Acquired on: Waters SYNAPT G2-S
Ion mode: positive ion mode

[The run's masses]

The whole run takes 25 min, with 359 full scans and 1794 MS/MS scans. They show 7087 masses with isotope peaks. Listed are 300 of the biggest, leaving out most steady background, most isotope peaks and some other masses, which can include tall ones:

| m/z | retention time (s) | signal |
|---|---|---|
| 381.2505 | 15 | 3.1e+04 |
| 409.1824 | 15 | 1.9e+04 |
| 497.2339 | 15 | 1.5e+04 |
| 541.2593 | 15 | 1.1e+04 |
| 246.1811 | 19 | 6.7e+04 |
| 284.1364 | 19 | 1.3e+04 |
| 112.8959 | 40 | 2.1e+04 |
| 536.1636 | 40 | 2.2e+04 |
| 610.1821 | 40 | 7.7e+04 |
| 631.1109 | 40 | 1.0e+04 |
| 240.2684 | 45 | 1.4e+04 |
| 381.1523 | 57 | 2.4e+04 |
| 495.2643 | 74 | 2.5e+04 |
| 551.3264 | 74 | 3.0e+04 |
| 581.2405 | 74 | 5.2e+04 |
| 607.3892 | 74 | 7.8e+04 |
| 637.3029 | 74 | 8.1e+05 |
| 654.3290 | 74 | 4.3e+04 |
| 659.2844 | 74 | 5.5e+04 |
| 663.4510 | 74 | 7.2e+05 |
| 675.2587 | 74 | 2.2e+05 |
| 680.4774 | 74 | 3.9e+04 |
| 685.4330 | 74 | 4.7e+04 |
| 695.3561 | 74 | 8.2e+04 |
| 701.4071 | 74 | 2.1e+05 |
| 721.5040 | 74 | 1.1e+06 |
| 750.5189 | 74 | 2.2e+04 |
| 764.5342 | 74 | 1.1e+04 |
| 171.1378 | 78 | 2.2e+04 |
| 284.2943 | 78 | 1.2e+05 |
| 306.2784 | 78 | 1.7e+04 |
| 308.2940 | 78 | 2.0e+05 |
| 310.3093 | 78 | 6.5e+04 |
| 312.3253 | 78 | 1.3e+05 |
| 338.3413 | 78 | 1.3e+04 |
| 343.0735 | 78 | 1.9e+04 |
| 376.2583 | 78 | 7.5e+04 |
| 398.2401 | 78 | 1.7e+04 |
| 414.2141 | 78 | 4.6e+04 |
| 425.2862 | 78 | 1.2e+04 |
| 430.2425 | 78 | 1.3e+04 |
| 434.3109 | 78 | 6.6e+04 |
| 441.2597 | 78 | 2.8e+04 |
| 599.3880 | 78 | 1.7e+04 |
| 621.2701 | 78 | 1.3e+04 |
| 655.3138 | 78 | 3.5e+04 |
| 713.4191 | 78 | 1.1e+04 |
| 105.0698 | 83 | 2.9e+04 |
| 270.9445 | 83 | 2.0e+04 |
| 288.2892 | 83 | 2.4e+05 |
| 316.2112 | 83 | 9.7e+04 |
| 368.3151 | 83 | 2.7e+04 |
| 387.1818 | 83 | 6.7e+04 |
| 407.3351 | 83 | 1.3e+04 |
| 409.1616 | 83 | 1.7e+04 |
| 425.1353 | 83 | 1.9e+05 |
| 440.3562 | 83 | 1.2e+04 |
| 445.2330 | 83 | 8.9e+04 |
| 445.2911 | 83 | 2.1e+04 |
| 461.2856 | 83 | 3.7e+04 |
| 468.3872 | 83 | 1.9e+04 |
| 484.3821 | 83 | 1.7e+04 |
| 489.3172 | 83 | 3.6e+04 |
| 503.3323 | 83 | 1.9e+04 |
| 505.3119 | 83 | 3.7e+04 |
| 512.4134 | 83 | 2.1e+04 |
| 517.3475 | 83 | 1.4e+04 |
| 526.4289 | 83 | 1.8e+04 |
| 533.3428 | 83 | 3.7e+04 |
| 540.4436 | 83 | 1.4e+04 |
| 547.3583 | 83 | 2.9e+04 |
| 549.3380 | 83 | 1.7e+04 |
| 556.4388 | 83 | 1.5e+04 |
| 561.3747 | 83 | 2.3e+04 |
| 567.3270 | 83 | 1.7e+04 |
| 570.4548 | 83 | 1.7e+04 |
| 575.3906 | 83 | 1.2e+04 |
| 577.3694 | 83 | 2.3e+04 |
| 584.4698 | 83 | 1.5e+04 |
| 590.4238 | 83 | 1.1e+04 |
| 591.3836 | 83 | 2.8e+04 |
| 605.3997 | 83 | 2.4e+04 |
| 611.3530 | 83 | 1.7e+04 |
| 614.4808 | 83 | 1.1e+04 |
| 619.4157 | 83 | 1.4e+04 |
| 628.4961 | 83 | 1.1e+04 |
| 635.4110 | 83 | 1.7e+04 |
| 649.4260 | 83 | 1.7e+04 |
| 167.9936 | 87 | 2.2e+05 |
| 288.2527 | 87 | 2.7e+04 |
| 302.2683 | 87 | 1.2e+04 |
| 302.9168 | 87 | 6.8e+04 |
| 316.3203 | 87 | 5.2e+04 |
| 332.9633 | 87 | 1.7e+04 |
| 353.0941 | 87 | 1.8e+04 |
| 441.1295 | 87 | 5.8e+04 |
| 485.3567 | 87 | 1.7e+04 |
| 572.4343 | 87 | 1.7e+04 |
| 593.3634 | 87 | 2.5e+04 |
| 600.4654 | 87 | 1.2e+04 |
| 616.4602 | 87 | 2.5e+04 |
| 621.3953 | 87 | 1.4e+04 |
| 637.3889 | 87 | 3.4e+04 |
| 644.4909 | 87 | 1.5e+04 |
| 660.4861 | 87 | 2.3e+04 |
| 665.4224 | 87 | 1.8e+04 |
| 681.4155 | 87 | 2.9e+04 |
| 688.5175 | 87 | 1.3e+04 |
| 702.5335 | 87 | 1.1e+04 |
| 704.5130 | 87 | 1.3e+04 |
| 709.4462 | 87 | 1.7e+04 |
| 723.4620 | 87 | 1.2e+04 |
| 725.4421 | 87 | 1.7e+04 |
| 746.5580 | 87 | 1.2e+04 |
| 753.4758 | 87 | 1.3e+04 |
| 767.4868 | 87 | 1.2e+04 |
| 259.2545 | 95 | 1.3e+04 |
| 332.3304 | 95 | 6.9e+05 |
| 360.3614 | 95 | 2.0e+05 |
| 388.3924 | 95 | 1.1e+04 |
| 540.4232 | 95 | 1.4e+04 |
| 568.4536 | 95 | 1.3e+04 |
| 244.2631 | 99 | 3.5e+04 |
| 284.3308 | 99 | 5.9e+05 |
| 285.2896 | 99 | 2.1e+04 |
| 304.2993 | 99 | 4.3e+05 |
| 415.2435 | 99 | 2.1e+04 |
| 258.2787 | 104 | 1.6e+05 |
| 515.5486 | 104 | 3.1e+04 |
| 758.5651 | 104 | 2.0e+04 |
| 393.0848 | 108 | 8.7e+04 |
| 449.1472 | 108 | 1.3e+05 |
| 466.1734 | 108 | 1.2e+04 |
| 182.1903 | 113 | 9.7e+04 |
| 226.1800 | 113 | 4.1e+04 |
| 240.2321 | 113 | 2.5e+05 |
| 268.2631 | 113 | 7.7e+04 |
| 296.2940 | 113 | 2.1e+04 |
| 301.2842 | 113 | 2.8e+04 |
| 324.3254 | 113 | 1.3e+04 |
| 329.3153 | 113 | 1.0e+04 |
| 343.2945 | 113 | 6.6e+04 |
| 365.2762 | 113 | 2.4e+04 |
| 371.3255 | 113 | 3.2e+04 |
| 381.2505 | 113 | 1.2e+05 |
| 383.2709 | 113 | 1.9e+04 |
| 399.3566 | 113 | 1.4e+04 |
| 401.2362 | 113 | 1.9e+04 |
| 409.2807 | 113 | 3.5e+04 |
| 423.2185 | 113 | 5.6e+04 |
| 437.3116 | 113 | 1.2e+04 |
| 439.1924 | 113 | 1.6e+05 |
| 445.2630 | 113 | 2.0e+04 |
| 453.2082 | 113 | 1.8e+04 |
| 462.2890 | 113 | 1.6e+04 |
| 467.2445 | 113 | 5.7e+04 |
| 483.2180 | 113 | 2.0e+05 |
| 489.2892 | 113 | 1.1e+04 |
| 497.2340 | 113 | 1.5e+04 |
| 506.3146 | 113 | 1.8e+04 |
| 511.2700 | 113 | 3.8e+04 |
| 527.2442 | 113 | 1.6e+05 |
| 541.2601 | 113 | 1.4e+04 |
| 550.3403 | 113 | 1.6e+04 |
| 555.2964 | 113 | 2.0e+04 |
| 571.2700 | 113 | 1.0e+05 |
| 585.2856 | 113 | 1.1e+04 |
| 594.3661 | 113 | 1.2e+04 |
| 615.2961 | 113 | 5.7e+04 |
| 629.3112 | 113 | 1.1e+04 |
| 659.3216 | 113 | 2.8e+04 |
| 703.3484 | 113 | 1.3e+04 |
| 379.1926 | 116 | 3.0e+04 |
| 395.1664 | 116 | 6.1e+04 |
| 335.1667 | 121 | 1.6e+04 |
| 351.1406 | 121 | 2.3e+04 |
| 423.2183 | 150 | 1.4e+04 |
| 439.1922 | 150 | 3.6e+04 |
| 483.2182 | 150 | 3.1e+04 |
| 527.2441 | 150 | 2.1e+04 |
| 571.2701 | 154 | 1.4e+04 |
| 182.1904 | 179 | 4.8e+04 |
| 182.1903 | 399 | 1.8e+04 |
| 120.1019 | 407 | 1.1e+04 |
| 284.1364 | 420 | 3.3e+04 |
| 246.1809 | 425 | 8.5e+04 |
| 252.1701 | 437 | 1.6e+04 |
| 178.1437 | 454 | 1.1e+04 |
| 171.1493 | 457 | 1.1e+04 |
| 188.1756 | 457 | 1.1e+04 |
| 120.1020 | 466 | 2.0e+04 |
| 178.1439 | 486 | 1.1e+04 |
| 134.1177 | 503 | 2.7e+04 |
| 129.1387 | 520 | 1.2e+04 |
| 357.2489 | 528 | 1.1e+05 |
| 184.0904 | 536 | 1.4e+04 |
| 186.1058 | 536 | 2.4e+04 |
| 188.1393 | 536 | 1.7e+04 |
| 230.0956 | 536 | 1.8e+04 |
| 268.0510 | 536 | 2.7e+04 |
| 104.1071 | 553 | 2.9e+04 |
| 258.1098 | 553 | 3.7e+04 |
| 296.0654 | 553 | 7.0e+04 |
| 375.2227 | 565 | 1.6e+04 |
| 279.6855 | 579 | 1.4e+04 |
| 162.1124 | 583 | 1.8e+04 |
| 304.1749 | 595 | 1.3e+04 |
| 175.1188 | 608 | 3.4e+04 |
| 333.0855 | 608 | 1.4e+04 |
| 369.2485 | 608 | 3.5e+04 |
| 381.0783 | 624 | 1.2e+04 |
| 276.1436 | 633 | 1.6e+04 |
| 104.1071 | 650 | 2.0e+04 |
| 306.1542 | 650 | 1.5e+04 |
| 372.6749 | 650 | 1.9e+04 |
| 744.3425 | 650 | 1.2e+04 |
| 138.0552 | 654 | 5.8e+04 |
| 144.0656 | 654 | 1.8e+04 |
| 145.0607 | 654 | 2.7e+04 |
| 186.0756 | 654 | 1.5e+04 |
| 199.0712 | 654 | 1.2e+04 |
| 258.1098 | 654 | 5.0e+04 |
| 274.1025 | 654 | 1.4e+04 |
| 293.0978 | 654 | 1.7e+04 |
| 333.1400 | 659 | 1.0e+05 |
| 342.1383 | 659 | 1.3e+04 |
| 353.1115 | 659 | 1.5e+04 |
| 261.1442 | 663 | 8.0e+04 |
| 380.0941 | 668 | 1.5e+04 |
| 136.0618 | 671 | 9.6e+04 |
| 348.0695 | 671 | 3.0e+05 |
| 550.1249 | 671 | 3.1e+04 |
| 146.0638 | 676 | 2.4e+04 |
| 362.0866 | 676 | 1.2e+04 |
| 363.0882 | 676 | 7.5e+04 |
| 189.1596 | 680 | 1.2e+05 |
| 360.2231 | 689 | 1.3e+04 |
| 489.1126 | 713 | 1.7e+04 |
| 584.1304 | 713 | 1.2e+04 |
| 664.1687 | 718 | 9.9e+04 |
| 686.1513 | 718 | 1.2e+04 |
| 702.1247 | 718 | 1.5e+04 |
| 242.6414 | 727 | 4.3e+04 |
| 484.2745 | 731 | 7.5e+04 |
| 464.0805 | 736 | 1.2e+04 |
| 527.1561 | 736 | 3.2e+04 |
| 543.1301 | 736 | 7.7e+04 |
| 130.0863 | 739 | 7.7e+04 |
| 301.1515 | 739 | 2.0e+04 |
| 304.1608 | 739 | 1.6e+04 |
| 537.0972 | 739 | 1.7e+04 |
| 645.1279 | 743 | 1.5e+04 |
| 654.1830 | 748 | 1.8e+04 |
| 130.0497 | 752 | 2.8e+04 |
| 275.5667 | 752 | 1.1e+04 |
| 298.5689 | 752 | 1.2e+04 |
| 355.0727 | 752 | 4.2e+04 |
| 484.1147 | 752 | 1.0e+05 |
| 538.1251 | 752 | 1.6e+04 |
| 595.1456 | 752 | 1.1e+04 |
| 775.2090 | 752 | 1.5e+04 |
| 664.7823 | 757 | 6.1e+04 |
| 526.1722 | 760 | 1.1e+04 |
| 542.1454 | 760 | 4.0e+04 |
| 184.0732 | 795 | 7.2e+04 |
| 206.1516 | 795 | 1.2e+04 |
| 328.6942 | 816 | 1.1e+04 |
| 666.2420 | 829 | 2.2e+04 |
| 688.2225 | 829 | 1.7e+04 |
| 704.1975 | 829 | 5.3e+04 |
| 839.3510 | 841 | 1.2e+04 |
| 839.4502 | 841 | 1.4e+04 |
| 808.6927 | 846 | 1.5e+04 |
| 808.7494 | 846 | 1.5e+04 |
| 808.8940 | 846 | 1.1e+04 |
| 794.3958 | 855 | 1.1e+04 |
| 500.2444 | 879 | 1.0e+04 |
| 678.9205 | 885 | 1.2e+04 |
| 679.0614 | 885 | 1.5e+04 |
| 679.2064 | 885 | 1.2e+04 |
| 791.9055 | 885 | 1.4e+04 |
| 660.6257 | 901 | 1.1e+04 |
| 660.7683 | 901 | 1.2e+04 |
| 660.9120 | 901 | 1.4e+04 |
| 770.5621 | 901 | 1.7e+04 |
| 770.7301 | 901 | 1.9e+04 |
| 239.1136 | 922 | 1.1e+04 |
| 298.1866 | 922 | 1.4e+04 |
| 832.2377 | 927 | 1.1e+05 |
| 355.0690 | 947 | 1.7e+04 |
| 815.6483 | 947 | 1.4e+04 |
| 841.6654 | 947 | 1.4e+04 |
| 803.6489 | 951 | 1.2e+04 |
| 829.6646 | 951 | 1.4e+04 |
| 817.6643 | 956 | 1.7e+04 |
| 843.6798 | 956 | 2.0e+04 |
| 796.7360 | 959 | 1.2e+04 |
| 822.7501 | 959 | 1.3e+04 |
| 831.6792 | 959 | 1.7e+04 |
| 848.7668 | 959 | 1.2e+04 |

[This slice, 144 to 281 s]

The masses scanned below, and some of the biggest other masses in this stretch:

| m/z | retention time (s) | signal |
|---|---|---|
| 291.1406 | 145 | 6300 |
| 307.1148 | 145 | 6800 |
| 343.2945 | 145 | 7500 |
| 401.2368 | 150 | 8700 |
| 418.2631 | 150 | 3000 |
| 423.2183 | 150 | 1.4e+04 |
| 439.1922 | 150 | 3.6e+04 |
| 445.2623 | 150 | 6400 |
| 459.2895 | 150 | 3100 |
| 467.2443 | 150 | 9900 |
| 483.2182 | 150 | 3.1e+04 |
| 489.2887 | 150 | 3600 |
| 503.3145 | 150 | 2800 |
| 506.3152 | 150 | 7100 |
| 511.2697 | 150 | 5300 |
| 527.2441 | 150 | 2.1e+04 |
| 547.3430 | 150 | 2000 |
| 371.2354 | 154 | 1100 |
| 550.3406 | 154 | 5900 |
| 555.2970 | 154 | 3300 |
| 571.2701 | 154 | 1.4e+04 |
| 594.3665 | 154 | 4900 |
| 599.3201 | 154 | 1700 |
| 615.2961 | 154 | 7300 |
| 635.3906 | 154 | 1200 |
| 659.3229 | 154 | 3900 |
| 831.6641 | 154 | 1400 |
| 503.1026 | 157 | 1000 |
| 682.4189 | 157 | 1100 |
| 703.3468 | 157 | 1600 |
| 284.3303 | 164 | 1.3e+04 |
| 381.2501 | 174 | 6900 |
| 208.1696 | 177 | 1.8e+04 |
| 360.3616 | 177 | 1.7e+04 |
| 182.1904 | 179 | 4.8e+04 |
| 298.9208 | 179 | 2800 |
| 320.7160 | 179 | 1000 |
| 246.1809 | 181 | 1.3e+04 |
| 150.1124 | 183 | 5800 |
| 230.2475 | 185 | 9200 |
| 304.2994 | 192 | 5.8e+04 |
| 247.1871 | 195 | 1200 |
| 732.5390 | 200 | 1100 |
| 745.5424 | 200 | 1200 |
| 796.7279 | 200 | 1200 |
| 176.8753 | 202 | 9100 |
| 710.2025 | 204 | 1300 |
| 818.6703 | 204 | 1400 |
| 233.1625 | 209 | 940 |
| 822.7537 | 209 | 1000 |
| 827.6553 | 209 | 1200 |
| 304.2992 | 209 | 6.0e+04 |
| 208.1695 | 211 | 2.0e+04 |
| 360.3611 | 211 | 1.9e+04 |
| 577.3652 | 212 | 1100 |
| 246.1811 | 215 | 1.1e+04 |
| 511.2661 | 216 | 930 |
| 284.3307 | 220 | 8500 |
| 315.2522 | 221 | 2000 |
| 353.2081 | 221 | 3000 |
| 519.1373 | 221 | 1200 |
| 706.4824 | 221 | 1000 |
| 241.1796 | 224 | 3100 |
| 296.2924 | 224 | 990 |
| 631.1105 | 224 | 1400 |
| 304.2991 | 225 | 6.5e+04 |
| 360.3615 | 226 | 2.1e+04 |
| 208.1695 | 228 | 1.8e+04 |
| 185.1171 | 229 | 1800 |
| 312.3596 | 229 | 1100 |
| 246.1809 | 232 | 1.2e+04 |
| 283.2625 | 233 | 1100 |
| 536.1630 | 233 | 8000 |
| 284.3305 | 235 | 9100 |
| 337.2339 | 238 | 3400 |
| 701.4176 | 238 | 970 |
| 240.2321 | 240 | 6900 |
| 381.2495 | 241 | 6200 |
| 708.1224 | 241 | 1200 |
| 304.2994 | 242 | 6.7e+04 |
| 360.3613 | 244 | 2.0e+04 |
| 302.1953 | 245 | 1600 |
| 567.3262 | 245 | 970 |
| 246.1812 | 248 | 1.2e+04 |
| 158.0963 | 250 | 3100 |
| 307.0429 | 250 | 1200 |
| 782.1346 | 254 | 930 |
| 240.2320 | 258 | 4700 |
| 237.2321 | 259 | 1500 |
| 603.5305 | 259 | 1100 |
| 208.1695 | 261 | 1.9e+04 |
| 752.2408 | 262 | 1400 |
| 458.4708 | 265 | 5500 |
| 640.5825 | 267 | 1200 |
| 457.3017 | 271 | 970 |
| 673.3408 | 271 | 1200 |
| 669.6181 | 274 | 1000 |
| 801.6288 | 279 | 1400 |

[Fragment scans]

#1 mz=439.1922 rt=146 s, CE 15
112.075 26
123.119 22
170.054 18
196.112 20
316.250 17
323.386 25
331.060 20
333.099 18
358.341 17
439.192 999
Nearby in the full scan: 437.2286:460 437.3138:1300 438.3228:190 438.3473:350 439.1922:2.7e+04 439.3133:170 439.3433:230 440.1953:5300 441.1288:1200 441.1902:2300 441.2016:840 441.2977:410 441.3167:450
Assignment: Ion formula probably C29H27O4+. Possibly formed in the source.

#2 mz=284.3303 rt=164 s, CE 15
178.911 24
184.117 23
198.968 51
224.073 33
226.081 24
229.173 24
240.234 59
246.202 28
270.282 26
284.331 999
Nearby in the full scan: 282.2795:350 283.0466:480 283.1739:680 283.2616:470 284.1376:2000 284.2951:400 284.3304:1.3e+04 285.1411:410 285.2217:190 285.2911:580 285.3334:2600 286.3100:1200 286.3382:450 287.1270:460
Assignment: Ion formula probably C19H42N+.

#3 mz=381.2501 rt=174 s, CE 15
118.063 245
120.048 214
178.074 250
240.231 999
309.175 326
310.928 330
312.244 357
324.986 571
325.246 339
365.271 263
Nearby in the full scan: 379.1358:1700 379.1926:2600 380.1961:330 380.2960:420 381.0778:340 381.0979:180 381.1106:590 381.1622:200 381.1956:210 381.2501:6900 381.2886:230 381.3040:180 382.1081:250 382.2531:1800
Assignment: Neutral losses: C2H8NO4P to 240.231. No formula scored well. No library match.

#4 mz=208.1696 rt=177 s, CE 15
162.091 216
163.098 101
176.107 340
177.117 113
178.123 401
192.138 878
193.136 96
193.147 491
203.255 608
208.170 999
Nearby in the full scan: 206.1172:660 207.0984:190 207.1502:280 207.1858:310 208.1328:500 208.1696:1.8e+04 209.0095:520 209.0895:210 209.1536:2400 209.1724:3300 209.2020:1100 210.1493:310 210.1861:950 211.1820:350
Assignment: C13H22NO+; most likely C13H21NO as [M+H]+. No structure assigned. This scan alone may not settle the call.
Annotated peaks:
178.123 C11H16NO+ (loss of C2H6)
192.138 C12H18NO+ (loss of CH4)
193.147 C12H19NO+•
208.170 C13H22NO+ precursor

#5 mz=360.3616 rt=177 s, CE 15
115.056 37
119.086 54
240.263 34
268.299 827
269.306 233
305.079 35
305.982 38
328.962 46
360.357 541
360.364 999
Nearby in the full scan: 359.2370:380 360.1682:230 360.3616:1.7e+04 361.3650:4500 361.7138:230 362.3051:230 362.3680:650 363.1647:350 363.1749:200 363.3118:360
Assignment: [M]+ of C25H46N; a weak lead is Cetalkonium, CCCCCCCCCCCCCCCC[N+](C)(C)Cc1ccccc1 or something close to it.
Annotated peaks:
119.086 C9H11+
268.299 C18H38N+ (loss of C7H8)
360.364 C25H46N+ precursor

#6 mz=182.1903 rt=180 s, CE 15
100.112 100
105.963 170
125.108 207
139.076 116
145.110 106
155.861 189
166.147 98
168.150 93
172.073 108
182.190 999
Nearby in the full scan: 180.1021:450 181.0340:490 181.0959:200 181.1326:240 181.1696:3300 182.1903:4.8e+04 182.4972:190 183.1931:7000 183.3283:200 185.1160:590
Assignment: Low-mass fragments fit 100.112 C6H14N+. No formula scored well. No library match.

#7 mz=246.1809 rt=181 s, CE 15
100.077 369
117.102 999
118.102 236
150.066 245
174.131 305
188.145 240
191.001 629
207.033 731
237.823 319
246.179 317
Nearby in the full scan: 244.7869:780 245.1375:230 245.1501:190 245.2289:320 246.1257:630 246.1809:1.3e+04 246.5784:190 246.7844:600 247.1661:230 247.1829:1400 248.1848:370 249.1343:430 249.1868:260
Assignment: Low-mass fragments fit 117.102 C5H13N2O+. No formula scored well. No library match.

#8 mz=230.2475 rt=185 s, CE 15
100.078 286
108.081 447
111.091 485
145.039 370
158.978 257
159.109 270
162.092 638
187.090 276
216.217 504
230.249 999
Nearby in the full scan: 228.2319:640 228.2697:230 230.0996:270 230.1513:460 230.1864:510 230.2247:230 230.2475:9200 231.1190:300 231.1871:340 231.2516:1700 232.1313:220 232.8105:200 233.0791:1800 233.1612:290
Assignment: Ion formula probably C14H32NO+. Much of the strong signal is not assigned to this ion.

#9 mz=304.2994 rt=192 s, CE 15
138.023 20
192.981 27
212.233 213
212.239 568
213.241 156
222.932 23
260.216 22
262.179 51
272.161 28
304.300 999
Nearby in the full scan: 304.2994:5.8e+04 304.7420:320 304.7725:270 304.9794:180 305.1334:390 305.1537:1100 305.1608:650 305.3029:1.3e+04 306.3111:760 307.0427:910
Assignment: [M]+ of C21H38N; a weak lead is Benzododecinium, CCCCCCCCCCCC[N+](C)(C)Cc1ccccc1 or something close to it. Likely class: Benzene and substituted derivatives.
Possible structures for C21H38N [M]+ (probability):
Benzododecinium, CCCCCCCCCCCC[N+](C)(C)Cc1ccccc1 32%
something else 68%
Annotated peaks:
212.239 C14H30N+ (loss of C7H8)
304.300 C21H38N+ precursor

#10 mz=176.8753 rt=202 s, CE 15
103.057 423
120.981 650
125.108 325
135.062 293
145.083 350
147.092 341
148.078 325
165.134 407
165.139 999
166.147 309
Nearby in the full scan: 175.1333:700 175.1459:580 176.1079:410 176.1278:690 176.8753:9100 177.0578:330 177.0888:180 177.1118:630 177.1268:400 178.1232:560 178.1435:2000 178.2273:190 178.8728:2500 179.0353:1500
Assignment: No formula scored well. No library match.

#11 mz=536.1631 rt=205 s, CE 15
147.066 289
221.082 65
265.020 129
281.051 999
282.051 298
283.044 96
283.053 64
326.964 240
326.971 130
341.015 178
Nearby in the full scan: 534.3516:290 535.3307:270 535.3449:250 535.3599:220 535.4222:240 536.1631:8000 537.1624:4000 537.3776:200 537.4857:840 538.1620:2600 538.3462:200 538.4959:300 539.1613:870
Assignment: Reads as siloxane background ion.

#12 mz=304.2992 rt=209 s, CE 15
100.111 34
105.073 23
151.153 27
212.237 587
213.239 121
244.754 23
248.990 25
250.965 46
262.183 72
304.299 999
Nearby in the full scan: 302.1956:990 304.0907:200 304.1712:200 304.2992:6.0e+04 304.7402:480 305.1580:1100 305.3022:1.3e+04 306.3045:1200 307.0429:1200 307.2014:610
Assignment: [M]+ of C21H38N; a weak lead is Benzododecinium, CCCCCCCCCCCC[N+](C)(C)Cc1ccccc1 or something close to it.
Annotated peaks:
100.111 C6H14N+
212.237 C14H30N+ (loss of C7H8)
304.299 C21H38N+ precursor

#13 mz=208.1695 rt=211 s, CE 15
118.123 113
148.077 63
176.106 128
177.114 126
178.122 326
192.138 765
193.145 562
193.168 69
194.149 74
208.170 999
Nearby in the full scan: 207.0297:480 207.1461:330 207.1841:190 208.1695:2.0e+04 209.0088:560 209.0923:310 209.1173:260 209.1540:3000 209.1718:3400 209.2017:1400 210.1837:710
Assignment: Ion formula probably C13H22NO+.
Possible structures for C13H21NO [M+H]+ (probability):
CC(C)(C)c1ccc(O)c(C(C)(C)C)n1 (in silico) 13%
something else 87%
Annotated peaks:
118.123 C6H16NO+ (loss of C7H6)
178.122 C11H16NO+ (loss of C2H6)
192.138 C12H18NO+ (loss of CH4)
193.145 C12H19NO+•
208.170 C13H22NO+ precursor

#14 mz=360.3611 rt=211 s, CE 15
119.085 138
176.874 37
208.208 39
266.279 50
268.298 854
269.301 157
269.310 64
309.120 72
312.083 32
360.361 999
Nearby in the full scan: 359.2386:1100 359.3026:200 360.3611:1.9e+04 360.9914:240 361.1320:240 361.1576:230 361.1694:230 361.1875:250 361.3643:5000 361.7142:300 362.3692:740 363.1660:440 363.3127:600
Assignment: Ion formula C25H46N+; adduct and structure open. This scan alone may not settle the call.

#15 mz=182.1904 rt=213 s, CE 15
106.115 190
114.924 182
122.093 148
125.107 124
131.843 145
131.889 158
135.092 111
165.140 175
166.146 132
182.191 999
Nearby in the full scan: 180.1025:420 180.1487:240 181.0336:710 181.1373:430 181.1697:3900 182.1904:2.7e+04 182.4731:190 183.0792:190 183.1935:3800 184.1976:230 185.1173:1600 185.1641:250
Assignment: Ion formula probably C12H24N+. This scan alone may not settle the call. Much of the strong signal is not assigned to this ion.

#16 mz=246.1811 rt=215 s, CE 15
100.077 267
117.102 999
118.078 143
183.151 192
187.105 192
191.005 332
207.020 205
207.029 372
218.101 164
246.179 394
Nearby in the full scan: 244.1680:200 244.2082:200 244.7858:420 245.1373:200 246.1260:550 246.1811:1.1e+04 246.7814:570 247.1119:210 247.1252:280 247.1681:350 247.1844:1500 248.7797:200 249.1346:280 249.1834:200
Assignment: Low-mass fragments fit 117.102 C5H13N2O+, 100.077 C5H10NO+. No formula scored well. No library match.

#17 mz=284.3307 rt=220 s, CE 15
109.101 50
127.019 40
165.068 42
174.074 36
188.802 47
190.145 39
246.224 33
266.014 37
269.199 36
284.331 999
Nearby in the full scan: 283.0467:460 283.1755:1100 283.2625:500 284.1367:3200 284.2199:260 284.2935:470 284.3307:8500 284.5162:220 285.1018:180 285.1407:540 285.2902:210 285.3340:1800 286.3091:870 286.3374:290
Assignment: Ion formula probably C19H42N+.

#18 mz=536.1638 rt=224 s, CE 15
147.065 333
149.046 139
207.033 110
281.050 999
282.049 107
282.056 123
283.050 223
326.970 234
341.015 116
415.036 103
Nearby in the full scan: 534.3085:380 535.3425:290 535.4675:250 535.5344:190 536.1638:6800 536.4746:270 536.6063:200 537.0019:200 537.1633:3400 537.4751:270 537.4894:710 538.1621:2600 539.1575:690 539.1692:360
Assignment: Reads as siloxane background ion.

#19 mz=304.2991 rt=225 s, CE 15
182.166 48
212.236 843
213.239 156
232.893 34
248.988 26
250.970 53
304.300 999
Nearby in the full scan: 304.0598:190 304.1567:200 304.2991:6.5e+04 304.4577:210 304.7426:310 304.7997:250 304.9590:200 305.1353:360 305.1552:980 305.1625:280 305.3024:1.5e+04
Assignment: Ion formula C21H38N+; adduct and structure open. This scan alone may not settle the call.

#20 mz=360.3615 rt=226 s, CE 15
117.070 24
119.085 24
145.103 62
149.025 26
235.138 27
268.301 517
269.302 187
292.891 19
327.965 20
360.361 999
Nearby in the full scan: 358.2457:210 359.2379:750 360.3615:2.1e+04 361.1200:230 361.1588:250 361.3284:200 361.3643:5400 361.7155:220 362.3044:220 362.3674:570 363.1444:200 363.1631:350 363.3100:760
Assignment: [M]+ of C25H46N; a weak lead is Cetalkonium, CCCCCCCCCCCCCCCC[N+](C)(C)Cc1ccccc1 or something close to it.
Annotated peaks:
117.070 C9H9+
119.085 C9H11+
268.301 C18H38N+ (loss of C7H8)
360.361 C25H46N+ precursor

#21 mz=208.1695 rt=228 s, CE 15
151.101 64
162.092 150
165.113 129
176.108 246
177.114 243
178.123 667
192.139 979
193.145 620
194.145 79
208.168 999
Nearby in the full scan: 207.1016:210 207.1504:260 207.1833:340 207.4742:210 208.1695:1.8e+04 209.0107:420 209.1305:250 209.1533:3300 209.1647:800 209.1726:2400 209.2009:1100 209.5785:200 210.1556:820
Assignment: C13H22NO+; most likely C13H21NO as [M+H]+. No structure assigned. This scan alone may not settle the call.
Annotated peaks:
178.123 C11H16NO+ (loss of C2H6)
192.139 C12H18NO+ (loss of CH4)
208.168 C13H22NO+ precursor

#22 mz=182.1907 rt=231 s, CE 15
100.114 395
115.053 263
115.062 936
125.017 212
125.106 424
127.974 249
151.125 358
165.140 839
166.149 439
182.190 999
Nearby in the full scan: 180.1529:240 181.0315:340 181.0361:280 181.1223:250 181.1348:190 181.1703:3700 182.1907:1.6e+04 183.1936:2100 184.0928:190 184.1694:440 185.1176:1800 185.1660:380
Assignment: Ion formula probably C12H24N+. This scan alone may not settle the call. Much of the strong signal is not assigned to this ion.

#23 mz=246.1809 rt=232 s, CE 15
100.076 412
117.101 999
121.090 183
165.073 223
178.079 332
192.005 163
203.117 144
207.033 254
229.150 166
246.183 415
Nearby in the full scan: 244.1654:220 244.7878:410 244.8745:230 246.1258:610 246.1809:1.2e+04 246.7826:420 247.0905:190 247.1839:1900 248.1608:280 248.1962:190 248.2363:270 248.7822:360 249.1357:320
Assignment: Low-mass fragments fit 117.101 C5H13N2O+. No formula scored well. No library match.

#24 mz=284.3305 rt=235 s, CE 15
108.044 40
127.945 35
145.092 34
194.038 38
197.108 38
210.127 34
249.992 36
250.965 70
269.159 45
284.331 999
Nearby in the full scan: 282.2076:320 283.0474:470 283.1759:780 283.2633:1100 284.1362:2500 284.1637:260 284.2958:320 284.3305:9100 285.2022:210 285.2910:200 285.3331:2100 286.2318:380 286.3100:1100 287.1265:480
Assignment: No formula scored well. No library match.

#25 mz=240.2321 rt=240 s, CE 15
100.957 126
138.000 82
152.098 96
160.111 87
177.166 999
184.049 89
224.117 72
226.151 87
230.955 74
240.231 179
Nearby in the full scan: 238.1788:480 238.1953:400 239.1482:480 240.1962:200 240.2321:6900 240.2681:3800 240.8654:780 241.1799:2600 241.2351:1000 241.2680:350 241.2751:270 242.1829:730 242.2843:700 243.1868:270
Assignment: Ion formula probably C15H30NO+. Much of the strong signal is not assigned to this ion. The spectrum may be mixed.

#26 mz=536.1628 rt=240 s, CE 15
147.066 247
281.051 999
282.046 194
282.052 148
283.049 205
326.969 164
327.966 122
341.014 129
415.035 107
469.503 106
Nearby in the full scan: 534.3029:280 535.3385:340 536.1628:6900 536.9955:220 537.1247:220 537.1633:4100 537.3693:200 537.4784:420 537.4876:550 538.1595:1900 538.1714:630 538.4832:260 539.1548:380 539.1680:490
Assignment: Reads as siloxane background ion.

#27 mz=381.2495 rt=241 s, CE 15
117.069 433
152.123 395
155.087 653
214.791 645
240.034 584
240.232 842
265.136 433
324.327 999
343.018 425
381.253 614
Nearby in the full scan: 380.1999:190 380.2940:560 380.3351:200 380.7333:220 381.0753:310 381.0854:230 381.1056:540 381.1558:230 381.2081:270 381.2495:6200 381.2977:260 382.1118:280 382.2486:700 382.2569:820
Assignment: Neutral losses: C2H8NO4P to 240.232. Low-mass fragments fit 155.087 C12H11+. No formula scored well. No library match.

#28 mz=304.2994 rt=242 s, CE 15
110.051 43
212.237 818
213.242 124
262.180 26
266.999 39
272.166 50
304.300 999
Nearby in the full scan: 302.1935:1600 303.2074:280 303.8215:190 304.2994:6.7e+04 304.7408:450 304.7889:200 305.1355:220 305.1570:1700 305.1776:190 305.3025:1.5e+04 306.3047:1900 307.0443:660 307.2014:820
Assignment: [M]+ of C21H38N; a weak lead is Benzododecinium, CCCCCCCCCCCC[N+](C)(C)Cc1ccccc1 or something close to it. This scan alone may not settle the call.
Possible structures for C21H38N [M]+ (probability):
Benzododecinium, CCCCCCCCCCCC[N+](C)(C)Cc1ccccc1 29%
something else 71%
Annotated peaks:
212.237 C14H30N+ (loss of C7H8)
304.300 C21H38N+ precursor

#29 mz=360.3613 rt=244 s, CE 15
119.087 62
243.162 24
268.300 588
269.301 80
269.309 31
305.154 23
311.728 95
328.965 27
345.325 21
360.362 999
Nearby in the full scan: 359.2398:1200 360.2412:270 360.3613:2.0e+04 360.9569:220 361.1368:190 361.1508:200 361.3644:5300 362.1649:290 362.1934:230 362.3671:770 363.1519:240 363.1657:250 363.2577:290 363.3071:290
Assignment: [M]+ of C25H46N; a weak lead is Cetalkonium, CCCCCCCCCCCCCCCC[N+](C)(C)Cc1ccccc1 or something close to it. Likely class: Benzene and substituted derivatives.
Annotated peaks:
268.300 C18H38N+ (loss of C7H8)
360.362 C25H46N+ precursor

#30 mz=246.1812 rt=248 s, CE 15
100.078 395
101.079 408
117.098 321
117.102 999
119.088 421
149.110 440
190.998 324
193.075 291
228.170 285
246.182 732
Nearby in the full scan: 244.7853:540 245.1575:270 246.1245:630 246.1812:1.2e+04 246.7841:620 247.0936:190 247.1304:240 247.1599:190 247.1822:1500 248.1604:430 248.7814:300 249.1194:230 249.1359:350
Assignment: Low-mass fragments fit 117.102 C5H13N2O+. No formula scored well. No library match.

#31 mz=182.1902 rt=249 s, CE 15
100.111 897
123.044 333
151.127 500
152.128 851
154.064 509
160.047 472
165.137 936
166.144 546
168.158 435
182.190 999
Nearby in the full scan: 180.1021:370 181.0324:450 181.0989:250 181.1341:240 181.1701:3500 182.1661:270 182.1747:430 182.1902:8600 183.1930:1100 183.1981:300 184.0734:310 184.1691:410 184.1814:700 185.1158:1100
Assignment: No formula scored well. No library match.

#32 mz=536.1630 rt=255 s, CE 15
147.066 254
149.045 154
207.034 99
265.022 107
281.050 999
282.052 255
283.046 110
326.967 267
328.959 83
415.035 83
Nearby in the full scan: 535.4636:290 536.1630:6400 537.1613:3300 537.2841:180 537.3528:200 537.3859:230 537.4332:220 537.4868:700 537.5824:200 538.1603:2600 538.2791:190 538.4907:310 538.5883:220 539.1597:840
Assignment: Reads as siloxane background ion.

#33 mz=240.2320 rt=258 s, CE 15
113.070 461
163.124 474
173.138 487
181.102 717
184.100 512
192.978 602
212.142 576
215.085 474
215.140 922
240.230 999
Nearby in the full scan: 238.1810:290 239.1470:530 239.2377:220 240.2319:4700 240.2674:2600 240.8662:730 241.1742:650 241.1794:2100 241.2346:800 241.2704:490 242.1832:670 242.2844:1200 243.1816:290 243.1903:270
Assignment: No formula scored well. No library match. The spectrum may be mixed.

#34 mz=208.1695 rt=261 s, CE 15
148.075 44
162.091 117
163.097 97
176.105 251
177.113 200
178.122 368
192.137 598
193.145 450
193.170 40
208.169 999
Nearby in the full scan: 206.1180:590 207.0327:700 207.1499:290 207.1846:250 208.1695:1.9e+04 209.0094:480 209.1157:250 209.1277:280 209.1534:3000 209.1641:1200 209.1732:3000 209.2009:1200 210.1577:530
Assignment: Ion formula probably C13H22NO+. This scan alone may not settle the call.

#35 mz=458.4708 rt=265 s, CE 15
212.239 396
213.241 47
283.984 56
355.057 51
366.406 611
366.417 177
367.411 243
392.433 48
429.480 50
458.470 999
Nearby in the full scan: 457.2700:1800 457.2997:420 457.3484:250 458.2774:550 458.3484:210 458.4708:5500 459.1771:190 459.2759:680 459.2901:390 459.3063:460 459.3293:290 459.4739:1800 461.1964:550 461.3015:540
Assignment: Ion formula probably C32H60N+.

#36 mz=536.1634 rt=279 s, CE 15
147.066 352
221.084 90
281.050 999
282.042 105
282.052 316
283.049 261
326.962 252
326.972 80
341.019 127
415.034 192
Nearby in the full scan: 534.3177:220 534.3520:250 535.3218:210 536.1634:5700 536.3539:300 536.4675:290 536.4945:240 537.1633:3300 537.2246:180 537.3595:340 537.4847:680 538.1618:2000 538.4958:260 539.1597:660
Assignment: Reads as siloxane background ion.

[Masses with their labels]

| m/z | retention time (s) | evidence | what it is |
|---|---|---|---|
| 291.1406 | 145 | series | likely a PEG-type polymer or detergent, in a series 44.026 Da apart in neutral mass |
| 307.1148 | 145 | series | likely a PEG-type polymer or detergent, in a series 44.026 Da apart in neutral mass |
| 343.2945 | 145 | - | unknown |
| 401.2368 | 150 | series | likely a PEG-type polymer or detergent, in a series 44.026 Da apart in neutral mass |
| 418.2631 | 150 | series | likely a PEG-type polymer or detergent, in a series 44.026 Da apart in neutral mass |
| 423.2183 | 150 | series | likely a PEG-type polymer or detergent, in a series 44.026 Da apart in neutral mass |
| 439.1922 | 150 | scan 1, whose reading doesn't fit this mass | likely a PEG-type polymer or detergent, in a series 44.026 Da apart in neutral mass |
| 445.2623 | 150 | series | likely a PEG-type polymer or detergent, in a series 44.026 Da apart in neutral mass |
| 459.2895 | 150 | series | likely a PEG-type polymer or detergent, in a series 44.026 Da apart in neutral mass |
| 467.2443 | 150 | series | likely a PEG-type polymer or detergent, in a series 44.026 Da apart in neutral mass |
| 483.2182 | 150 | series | likely a PEG-type polymer or detergent, in a series 44.026 Da apart in neutral mass |
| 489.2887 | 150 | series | likely a PEG-type polymer or detergent, in a series 44.026 Da apart in neutral mass |
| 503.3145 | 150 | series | likely a PEG-type polymer or detergent, in a series 44.026 Da apart in neutral mass |
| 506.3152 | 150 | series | likely a PEG-type polymer or detergent, in a series 44.026 Da apart in neutral mass |
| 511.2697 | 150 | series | likely a PEG-type polymer or detergent, in a series 44.026 Da apart in neutral mass |
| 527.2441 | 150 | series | likely a PEG-type polymer or detergent, in a series 44.026 Da apart in neutral mass |
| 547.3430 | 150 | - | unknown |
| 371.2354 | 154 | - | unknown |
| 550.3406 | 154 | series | likely a PEG-type polymer or detergent, in a series 44.026 Da apart in neutral mass |
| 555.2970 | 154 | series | likely a PEG-type polymer or detergent, in a series 44.026 Da apart in neutral mass |
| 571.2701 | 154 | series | likely a PEG-type polymer or detergent, in a series 44.026 Da apart in neutral mass |
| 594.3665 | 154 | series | likely a PEG-type polymer or detergent, in a series 44.026 Da apart in neutral mass |
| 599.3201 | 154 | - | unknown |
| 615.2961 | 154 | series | likely a PEG-type polymer or detergent, in a series 44.026 Da apart in neutral mass |
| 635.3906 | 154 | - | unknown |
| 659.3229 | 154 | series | likely a PEG-type polymer or detergent, in a series 44.026 Da apart in neutral mass |
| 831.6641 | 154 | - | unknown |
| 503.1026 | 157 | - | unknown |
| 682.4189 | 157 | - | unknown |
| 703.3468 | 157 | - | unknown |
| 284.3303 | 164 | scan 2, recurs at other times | tentatively C19H42N+ (perhaps background, or a peak's tail) |
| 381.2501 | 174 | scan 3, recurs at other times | unknown (perhaps background, or a peak's tail) |
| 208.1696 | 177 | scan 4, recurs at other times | probably C13H21NO [M+H]+ (perhaps background, or a peak's tail) |
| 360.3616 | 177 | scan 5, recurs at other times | tentatively Cetalkonium or an isomer, C25H46N [M]+, usually a lab contaminant (perhaps background, or a peak's tail) |
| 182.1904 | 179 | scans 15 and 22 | tentatively C12H24N+ (the spectrum may be mixed) |
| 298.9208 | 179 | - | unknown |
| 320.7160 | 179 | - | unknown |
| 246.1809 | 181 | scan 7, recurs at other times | unknown (perhaps background, or a peak's tail) |
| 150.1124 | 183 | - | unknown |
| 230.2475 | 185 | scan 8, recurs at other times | tentatively C14H32NO+ (the spectrum may be mixed) (perhaps background, or a peak's tail) |
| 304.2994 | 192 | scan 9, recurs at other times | tentatively Benzododecinium or an isomer, C21H38N [M]+, usually a lab contaminant (perhaps background, or a peak's tail) |
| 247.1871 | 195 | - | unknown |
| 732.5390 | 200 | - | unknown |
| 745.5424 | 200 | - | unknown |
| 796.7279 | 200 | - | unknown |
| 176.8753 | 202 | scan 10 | unknown |
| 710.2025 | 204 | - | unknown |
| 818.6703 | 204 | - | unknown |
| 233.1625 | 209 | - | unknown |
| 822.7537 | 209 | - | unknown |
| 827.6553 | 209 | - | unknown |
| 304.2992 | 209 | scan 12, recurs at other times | tentatively Benzododecinium or an isomer, C21H38N [M]+, usually a lab contaminant (perhaps background, or a peak's tail) |
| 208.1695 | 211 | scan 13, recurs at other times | tentatively C13H22NO+ (perhaps background, or a peak's tail) |
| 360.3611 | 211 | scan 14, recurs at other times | probably C25H46N+ (perhaps background, or a peak's tail) |
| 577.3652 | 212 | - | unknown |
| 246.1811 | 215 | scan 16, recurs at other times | unknown (perhaps background, or a peak's tail) |
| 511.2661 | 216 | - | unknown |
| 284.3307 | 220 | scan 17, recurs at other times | tentatively C19H42N+ (perhaps background, or a peak's tail) |
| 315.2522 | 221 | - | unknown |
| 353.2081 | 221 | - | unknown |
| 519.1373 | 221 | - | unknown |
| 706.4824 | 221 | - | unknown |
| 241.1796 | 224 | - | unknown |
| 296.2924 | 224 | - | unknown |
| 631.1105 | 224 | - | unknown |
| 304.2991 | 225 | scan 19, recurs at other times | probably C21H38N+ (perhaps background, or a peak's tail) |
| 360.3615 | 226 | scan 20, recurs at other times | tentatively Cetalkonium or an isomer, C25H46N [M]+, usually a lab contaminant (perhaps background, or a peak's tail) |
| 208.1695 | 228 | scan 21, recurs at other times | probably C13H21NO [M+H]+ (perhaps background, or a peak's tail) |
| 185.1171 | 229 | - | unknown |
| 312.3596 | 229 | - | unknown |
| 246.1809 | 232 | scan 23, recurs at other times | unknown (perhaps background, or a peak's tail) |
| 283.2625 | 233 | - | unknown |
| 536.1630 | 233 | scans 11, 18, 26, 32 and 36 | probably a siloxane background ion |
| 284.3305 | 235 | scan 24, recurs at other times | unknown (perhaps background, or a peak's tail) |
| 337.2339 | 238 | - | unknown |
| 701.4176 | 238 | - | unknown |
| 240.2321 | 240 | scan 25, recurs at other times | tentatively C15H30NO+ (the spectrum may be mixed) (perhaps background, or a peak's tail) |
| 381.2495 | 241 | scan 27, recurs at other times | unknown (perhaps background, or a peak's tail) |
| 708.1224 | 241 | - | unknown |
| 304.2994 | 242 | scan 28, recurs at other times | tentatively Benzododecinium or an isomer, C21H38N [M]+, usually a lab contaminant (perhaps background, or a peak's tail) |
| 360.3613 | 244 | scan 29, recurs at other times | tentatively Cetalkonium or an isomer, C25H46N [M]+, usually a lab contaminant (perhaps background, or a peak's tail) |
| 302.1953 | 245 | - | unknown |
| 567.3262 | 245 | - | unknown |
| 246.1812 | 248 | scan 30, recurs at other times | unknown (perhaps background, or a peak's tail) |
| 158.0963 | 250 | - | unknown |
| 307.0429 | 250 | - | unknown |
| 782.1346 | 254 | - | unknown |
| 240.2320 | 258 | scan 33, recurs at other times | unknown (perhaps background, or a peak's tail) |
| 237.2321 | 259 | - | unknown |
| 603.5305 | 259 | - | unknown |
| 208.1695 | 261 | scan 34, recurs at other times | tentatively C13H22NO+ (perhaps background, or a peak's tail) |
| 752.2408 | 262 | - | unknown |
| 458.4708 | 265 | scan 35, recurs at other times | tentatively C32H60N+ (perhaps background, or a peak's tail) |
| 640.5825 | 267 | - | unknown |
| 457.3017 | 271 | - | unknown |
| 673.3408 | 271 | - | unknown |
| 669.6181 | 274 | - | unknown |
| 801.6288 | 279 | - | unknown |